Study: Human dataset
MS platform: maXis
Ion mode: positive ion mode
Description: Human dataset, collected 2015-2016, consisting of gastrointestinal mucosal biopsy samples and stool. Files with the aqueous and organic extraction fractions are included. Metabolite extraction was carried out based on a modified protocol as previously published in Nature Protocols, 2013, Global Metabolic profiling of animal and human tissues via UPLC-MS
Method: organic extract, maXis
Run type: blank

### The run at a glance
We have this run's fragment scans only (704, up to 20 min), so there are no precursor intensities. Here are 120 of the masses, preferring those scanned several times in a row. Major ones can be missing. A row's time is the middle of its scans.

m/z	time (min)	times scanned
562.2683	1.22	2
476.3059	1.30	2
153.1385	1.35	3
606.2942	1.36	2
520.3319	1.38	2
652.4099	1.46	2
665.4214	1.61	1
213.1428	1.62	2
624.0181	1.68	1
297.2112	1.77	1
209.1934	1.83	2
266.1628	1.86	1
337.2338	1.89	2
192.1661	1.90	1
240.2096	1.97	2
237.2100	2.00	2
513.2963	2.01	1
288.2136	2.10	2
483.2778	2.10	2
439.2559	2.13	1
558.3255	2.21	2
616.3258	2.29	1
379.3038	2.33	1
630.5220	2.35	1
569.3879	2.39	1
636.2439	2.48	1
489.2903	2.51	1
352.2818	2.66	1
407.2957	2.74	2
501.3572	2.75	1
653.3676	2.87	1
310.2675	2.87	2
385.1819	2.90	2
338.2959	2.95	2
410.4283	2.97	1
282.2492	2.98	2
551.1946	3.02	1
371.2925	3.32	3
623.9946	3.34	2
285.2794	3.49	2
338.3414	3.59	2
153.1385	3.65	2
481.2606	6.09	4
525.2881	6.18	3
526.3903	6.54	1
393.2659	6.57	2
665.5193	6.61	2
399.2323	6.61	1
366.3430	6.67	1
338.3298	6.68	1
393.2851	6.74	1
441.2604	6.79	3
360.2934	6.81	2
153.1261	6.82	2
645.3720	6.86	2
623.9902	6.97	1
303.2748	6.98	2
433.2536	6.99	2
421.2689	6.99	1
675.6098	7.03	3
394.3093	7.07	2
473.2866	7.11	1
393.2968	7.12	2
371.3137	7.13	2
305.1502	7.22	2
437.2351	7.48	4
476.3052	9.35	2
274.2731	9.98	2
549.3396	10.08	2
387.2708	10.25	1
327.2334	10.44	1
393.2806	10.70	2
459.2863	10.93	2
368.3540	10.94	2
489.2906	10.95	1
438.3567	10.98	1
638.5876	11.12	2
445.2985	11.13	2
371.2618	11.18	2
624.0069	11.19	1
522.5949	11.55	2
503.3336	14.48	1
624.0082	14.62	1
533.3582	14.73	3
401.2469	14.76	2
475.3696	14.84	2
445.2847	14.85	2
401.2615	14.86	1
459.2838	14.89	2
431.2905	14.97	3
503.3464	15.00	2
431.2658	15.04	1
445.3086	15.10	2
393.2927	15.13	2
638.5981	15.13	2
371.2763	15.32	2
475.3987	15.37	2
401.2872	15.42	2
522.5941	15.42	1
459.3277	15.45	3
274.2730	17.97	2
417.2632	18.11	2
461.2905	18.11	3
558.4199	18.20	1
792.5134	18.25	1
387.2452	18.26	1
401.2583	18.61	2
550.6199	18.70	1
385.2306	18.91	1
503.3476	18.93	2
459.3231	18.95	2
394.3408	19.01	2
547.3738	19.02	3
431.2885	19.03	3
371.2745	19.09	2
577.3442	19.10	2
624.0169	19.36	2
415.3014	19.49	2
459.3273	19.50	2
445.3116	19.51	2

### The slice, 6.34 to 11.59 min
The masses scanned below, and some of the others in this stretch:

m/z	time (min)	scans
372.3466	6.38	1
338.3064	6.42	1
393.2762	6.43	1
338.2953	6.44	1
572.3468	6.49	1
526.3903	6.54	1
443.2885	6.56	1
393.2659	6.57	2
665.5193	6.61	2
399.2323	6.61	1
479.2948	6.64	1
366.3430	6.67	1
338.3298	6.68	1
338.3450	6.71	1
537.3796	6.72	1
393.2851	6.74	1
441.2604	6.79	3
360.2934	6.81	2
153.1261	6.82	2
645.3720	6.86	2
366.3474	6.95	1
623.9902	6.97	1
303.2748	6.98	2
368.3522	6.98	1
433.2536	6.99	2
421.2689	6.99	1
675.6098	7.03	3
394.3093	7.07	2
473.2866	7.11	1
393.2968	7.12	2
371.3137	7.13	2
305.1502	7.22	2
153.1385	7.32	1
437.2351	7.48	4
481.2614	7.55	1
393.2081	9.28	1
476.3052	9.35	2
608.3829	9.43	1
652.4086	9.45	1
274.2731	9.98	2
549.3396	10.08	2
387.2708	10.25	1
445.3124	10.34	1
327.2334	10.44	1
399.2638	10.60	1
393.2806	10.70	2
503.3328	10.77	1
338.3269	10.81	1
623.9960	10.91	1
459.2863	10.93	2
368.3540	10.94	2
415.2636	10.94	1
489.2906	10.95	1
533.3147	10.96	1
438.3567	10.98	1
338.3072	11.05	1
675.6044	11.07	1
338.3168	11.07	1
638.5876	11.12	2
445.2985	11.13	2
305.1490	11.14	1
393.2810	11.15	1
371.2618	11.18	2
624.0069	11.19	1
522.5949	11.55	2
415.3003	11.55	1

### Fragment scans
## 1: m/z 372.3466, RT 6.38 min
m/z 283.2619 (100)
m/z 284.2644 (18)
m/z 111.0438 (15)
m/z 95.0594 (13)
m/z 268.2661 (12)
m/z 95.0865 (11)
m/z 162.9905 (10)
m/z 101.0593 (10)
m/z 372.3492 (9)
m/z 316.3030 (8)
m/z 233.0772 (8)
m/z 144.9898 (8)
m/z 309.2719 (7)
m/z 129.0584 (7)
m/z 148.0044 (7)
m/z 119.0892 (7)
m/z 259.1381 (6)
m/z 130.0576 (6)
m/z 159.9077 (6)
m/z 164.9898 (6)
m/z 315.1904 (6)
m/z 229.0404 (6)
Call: The ion is C22H46NO3+.
Fragment ions:
372.3492 C22H46NO3+ (precursor)
283.2619 C18H35O2+ (C4H11NO lost)
111.0438 C6H7O2+
101.0593 C5H9O2+
95.0865 C7H11+

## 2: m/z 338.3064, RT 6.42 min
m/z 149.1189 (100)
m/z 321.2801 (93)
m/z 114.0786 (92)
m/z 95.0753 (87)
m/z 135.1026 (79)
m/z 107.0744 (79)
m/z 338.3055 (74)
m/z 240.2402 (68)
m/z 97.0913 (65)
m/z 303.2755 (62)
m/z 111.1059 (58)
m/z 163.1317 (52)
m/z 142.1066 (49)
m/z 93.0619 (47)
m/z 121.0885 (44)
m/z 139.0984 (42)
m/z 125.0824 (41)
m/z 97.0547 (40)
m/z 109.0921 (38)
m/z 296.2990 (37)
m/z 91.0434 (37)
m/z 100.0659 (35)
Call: Neutral losses: NH3 to 321.2801. No confident formula. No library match.

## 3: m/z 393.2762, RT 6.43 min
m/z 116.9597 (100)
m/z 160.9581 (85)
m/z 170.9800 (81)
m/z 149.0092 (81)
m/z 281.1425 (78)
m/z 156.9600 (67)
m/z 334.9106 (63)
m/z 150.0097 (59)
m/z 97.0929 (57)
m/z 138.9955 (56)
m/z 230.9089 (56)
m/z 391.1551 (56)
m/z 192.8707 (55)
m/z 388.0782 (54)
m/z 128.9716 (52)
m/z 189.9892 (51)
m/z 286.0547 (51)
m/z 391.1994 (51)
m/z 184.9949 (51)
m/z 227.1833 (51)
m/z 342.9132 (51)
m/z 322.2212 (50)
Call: Best ion formula, uncertain: C22H42KO3+. Another ion of the same compound would help confirm this.

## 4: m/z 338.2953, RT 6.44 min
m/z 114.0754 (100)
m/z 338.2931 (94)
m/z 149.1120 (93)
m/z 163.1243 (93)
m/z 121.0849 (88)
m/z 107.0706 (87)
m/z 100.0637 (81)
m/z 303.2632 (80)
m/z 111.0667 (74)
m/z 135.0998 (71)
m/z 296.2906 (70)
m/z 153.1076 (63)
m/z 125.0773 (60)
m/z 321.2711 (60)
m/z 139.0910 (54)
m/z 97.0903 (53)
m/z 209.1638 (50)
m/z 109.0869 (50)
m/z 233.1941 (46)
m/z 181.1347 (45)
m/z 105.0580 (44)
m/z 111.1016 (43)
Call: Small ions: 135.0998 C6H15O3+, 121.0849 C5H13O3+. No confident formula. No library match.

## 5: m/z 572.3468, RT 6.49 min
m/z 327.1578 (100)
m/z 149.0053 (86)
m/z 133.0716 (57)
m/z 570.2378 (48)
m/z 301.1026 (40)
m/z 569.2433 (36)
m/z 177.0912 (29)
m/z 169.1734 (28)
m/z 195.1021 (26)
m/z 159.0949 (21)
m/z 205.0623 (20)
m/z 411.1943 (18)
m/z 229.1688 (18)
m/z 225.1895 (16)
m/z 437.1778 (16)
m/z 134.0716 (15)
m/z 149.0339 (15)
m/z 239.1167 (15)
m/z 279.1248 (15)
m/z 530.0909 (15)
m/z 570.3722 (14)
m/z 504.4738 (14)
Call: No confident formula. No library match.

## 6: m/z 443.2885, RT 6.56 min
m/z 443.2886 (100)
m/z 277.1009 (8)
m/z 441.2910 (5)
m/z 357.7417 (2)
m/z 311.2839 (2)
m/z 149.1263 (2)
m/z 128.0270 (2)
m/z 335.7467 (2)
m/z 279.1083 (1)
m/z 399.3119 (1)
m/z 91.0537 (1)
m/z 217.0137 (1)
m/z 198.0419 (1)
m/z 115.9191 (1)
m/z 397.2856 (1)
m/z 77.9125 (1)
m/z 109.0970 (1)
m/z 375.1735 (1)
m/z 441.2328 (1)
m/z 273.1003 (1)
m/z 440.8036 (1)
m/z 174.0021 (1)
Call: Neutral losses: CH2O2 to 397.2856. Small ions: 91.0537 C7H7+. Commonly read as 91.0537 (benzyl or tropylium), though other structures fit. No confident formula. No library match.

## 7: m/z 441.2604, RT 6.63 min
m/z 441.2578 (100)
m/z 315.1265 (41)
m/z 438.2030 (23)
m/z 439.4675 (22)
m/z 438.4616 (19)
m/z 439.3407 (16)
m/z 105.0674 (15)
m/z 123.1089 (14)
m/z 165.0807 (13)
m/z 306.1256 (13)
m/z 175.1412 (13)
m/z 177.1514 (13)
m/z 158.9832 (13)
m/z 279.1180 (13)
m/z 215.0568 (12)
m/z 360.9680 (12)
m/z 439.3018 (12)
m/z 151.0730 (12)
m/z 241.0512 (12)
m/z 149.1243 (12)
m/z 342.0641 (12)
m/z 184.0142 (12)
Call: No confident formula. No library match.

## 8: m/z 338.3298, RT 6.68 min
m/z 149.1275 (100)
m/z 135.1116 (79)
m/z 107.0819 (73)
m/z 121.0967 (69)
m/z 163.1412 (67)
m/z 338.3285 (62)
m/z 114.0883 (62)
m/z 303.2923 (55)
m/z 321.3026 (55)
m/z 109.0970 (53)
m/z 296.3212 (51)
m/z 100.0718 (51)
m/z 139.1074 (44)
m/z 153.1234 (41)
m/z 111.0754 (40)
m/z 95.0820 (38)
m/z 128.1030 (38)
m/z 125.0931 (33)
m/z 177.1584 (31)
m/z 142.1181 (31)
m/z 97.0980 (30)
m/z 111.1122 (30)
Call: Neutral losses: NH3 to 321.3026, H2O + NH3 to 303.2923, C2H2O to 296.3212. Small ions: 135.1116 C5H15N2O2+. No confident formula. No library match.

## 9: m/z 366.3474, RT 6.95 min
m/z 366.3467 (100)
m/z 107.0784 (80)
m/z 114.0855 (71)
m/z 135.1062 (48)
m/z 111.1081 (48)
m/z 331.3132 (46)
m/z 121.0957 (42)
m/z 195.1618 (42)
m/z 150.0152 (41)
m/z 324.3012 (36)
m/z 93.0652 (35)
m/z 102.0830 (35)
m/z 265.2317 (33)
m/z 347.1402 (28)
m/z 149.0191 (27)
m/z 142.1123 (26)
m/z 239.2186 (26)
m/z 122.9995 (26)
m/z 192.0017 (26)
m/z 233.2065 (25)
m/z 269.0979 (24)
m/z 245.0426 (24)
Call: Neutral losses: C3H6 to 324.3012. Small ions: 121.0957 C4H13N2O2+. No confident formula. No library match.

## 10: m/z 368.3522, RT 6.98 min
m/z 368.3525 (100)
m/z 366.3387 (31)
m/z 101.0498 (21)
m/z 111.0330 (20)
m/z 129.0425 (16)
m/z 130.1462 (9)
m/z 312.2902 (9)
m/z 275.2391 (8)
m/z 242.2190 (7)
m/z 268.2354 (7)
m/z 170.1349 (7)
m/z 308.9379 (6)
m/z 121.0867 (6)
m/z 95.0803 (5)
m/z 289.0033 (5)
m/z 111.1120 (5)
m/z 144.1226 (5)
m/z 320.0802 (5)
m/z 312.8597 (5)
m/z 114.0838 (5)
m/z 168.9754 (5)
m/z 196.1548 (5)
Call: Best ion formula, uncertain: C23H46NO2+.

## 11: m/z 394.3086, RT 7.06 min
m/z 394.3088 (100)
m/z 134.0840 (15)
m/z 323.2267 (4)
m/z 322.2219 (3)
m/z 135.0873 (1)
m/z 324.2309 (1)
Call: Formula candidates: C20H45NO4P+ 0.09. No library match.

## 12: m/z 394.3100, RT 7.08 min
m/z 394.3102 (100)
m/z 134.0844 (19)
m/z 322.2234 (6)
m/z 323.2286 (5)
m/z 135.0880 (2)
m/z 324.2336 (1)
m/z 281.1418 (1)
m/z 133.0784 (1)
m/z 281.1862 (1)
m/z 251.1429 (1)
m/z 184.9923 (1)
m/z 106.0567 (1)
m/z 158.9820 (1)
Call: Formula candidates: C20H45NO4P+ 0.16. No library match.

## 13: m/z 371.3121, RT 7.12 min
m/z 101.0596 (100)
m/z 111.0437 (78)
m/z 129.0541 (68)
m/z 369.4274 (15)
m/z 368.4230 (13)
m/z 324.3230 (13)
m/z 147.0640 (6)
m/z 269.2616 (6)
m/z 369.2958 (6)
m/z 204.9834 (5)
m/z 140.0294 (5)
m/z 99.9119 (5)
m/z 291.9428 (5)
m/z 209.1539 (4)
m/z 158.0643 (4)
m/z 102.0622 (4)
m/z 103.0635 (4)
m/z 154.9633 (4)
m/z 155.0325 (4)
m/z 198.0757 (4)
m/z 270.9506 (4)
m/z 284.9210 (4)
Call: Best ion formula, uncertain: C22H43O4+. This spectrum alone may not be enough to confirm it.
Fragment ions:
147.0640 C6H11O4+
129.0541 C6H9O3+
111.0437 C6H7O2+
101.0596 C5H9O2+
Structure candidates for C22H42O4 [M+H]+, most likely first:
Di(2-ethylhexyl) adipate, CCCCC(CC)COC(=O)CCCCC(=O)OCC(CC)CCCC: 0.30
Dioctyl adipate, CCCCCCCCOC(=O)CCCCC(=O)OCCCCCCCC: 0.04
none of these: 0.66

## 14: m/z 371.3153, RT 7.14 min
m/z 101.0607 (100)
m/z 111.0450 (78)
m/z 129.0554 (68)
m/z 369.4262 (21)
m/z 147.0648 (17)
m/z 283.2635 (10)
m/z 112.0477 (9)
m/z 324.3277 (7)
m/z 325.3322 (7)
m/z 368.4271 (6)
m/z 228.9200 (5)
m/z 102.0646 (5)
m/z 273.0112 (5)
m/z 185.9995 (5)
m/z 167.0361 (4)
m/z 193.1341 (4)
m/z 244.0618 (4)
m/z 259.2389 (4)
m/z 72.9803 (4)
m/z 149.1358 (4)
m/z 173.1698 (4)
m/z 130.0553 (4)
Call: Best ion formula, uncertain: C22H43O4+. This spectrum alone may not be enough to confirm it.
Fragment ions:
283.2635 C18H35O2+ (C4H8O2 lost)
147.0648 C6H11O4+
129.0554 C6H9O3+
111.0450 C6H7O2+
101.0607 C5H9O2+
Structure candidates for C22H42O4 [M+H]+, most likely first:
Di(2-ethylhexyl) adipate, CCCCC(CC)COC(=O)CCCCC(=O)OCC(CC)CCCC: 0.34
Dioctyl adipate, CCCCCCCCOC(=O)CCCCC(=O)OCCCCCCCC: 0.05
none of these: 0.61

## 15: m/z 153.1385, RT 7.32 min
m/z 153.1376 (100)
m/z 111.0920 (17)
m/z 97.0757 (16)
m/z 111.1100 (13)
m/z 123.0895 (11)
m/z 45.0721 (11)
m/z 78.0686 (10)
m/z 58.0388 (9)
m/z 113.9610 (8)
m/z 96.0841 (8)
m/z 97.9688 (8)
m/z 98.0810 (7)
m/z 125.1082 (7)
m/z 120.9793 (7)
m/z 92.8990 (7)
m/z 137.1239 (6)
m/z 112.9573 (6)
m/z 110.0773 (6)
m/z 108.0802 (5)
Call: The ion is C9H17N2+.

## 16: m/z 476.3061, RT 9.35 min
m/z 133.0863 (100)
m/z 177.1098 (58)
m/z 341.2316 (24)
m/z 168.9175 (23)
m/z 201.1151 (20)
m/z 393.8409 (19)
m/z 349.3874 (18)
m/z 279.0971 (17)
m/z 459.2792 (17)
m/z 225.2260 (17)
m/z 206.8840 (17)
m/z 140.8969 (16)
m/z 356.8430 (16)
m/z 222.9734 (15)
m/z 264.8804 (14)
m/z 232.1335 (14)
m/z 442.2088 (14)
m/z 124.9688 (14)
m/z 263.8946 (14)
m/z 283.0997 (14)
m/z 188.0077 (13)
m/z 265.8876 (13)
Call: Best ion formula, uncertain: C20H46NO11+. Some main peaks are unassigned, so the spectrum may be mixed.

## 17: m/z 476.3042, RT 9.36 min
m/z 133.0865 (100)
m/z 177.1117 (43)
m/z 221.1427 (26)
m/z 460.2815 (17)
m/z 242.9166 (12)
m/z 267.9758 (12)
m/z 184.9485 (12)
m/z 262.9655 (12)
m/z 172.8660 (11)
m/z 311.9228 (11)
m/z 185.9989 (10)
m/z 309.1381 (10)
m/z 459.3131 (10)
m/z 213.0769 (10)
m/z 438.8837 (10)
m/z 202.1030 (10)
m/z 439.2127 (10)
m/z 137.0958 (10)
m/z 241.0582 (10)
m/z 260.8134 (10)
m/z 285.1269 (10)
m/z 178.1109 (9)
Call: [M+NH4]+ of C20H42O11; best candidate, uncertain: decaethylene glycol, OCCOCCOCCOCCOCCOCCOCCOCCOCCOCCO.
Fragment ions:
213.0769 C10H13O5+
177.1117 C8H17O4+
137.0958 C9H13O+
133.0865 C6H13O3+
Structure candidates for C20H42O11 [M+NH4]+, most likely first:
decaethylene glycol, OCCOCCOCCOCCOCCOCCOCCOCCOCCOCCO: 0.52
none of these: 0.48

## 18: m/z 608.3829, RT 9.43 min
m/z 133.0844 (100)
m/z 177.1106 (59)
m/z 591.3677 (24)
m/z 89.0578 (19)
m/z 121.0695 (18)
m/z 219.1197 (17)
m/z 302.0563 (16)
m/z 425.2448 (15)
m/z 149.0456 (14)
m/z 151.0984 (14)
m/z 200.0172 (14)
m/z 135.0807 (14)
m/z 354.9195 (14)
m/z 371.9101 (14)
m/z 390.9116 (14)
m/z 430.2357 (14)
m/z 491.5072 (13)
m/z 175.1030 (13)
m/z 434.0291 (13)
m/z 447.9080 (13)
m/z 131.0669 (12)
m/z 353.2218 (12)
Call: Likely HO-PEG13-OH, OCCOCCOCCOCCOCCOCCOCCOCCOCCOCCOCCOCCOCCO (C26H54O14, [M+NH4]+).

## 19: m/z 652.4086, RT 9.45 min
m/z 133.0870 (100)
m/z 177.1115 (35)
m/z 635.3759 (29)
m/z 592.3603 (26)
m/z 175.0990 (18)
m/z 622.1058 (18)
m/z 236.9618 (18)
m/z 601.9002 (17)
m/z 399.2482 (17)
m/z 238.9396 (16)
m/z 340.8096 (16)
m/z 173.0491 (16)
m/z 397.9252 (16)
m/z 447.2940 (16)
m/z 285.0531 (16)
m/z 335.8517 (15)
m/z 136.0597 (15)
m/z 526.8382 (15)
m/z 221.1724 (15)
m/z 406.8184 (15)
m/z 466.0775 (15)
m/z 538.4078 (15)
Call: Best ion formula, uncertain: C28H62NO15+. Some main peaks are unassigned, so the spectrum may be mixed.

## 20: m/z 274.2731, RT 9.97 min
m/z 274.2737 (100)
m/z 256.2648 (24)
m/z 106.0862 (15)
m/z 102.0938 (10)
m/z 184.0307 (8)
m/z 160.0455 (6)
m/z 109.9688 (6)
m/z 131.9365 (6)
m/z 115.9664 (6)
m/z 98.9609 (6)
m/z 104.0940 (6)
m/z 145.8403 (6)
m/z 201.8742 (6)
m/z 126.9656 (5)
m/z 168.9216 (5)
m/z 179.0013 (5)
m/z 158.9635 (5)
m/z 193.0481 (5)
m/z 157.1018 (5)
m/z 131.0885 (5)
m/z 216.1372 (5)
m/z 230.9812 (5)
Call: Best ion formula, uncertain: C16H36NO2+.

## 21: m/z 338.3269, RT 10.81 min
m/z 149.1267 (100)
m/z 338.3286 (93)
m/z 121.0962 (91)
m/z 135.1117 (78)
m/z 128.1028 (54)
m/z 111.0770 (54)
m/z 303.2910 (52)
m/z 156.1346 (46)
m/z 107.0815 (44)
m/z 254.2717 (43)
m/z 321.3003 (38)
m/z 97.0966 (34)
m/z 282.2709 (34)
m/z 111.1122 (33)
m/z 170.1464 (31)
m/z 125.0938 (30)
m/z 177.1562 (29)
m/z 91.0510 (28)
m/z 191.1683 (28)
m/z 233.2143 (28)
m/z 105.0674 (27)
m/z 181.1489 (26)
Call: Neutral losses: NH3 to 321.3003, H2O + NH3 to 303.2910. Small ions: 135.1117 C5H15N2O2+, 121.0962 C4H13N2O2+. No confident formula. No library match.

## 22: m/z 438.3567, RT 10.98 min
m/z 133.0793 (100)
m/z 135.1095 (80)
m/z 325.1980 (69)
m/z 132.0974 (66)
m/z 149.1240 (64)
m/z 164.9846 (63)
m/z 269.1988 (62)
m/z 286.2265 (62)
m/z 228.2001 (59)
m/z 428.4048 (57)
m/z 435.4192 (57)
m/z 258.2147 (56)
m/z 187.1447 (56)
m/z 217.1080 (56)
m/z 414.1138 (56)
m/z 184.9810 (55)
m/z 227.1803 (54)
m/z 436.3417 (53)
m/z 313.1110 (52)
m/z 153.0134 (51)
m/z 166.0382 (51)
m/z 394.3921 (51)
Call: Best ion formula, uncertain: C26H48NO4+.

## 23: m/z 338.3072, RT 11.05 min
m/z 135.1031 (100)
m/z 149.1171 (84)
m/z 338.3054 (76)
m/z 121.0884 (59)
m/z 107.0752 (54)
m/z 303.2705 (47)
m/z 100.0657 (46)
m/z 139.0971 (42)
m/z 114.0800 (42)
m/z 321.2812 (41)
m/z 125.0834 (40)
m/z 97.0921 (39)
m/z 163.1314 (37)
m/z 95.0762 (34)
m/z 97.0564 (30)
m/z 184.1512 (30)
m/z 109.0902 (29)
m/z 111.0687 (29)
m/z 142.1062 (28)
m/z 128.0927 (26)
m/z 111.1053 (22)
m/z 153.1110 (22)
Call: Neutral losses: NH3 to 321.2812, H2O + NH3 to 303.2705. No confident formula. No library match.

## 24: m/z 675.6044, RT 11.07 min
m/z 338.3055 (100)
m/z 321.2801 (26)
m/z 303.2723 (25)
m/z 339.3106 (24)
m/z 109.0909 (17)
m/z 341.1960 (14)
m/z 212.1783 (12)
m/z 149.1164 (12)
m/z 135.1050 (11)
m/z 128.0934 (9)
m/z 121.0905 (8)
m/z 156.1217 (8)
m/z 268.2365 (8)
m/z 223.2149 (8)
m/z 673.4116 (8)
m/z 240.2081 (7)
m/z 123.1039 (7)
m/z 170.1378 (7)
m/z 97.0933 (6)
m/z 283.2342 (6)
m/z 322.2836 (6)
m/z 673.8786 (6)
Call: The ion at 338.3055 would be the monomer if this is a proton-bound dimer. Small ions: 149.1164 C7H17O3+. No confident formula. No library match.

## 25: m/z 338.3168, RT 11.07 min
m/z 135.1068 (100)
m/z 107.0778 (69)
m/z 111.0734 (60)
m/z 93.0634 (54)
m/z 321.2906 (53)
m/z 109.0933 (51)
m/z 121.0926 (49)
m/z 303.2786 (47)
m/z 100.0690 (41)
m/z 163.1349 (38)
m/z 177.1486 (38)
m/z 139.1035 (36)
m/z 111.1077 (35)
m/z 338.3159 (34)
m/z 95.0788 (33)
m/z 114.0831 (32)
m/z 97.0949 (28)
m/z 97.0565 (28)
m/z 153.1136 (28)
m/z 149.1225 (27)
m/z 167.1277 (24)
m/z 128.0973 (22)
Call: Neutral losses: NH3 to 321.2906, H2O + NH3 to 303.2786. No confident formula. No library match.

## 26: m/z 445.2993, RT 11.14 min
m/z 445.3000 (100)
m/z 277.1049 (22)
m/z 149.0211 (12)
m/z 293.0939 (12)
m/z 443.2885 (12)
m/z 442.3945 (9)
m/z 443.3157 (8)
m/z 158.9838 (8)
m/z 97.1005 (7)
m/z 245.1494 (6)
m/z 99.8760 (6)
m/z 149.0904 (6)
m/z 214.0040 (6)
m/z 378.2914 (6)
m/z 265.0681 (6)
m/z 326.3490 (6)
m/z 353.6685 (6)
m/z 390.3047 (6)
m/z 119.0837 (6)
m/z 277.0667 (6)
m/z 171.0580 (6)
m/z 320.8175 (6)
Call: Small ions: 149.0904 C5H13N2O3+, 97.1005 C7H13+. No confident formula. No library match.

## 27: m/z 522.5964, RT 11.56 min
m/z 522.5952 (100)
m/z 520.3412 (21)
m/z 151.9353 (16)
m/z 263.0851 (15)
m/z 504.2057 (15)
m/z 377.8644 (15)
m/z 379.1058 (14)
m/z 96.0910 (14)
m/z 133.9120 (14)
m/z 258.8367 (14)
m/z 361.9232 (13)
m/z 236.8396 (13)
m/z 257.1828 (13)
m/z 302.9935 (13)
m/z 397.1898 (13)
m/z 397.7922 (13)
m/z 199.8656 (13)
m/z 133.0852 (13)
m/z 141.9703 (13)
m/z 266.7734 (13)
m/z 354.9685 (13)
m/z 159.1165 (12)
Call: Best ion formula, uncertain: C36H76N+. Some main peaks are unassigned, so the spectrum may be mixed.

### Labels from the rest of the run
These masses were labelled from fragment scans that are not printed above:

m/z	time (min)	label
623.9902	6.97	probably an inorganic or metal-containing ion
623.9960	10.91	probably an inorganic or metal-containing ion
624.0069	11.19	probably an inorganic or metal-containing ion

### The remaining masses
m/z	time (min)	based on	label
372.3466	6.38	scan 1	C22H46NO3+
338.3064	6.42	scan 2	unknown
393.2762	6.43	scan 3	tentatively C22H42KO3+
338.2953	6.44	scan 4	unknown
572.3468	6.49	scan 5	unknown
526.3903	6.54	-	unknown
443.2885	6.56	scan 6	unknown
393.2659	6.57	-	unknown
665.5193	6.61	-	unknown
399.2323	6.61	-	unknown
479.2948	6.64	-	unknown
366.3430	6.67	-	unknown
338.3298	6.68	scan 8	unknown
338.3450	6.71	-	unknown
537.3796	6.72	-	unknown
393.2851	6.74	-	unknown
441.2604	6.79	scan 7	unknown
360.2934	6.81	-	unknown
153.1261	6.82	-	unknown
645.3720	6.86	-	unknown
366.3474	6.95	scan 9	unknown
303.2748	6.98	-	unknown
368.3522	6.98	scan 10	tentatively C23H46NO2+
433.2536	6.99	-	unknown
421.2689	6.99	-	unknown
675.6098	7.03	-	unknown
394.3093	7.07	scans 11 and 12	unknown
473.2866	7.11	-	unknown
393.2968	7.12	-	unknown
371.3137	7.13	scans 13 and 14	tentatively C22H43O4+
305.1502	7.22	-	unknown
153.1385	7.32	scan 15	probably C9H17N2+
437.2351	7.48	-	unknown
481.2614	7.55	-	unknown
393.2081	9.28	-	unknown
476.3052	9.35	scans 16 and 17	tentatively decaethylene glycol, C20H42O11 [M+NH4]+, usually a lab contaminant
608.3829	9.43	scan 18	likely HO-PEG13-OH, C26H54O14 [M+NH4]+, usually a lab contaminant
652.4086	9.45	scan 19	tentatively C28H62NO15+ (the spectrum may be mixed)
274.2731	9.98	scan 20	tentatively C16H36NO2+
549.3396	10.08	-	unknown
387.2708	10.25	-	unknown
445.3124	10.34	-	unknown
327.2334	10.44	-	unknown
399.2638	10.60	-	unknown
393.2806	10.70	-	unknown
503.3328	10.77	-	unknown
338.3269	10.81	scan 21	unknown
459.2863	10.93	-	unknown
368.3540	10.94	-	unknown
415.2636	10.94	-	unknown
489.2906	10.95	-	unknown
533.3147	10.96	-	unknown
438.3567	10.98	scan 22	tentatively C26H48NO4+
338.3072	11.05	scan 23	unknown
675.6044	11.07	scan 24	unknown
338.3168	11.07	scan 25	unknown
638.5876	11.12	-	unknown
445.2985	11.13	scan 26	unknown
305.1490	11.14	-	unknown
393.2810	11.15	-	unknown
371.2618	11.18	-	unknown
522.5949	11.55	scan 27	tentatively C36H76N+ (the spectrum may be mixed)
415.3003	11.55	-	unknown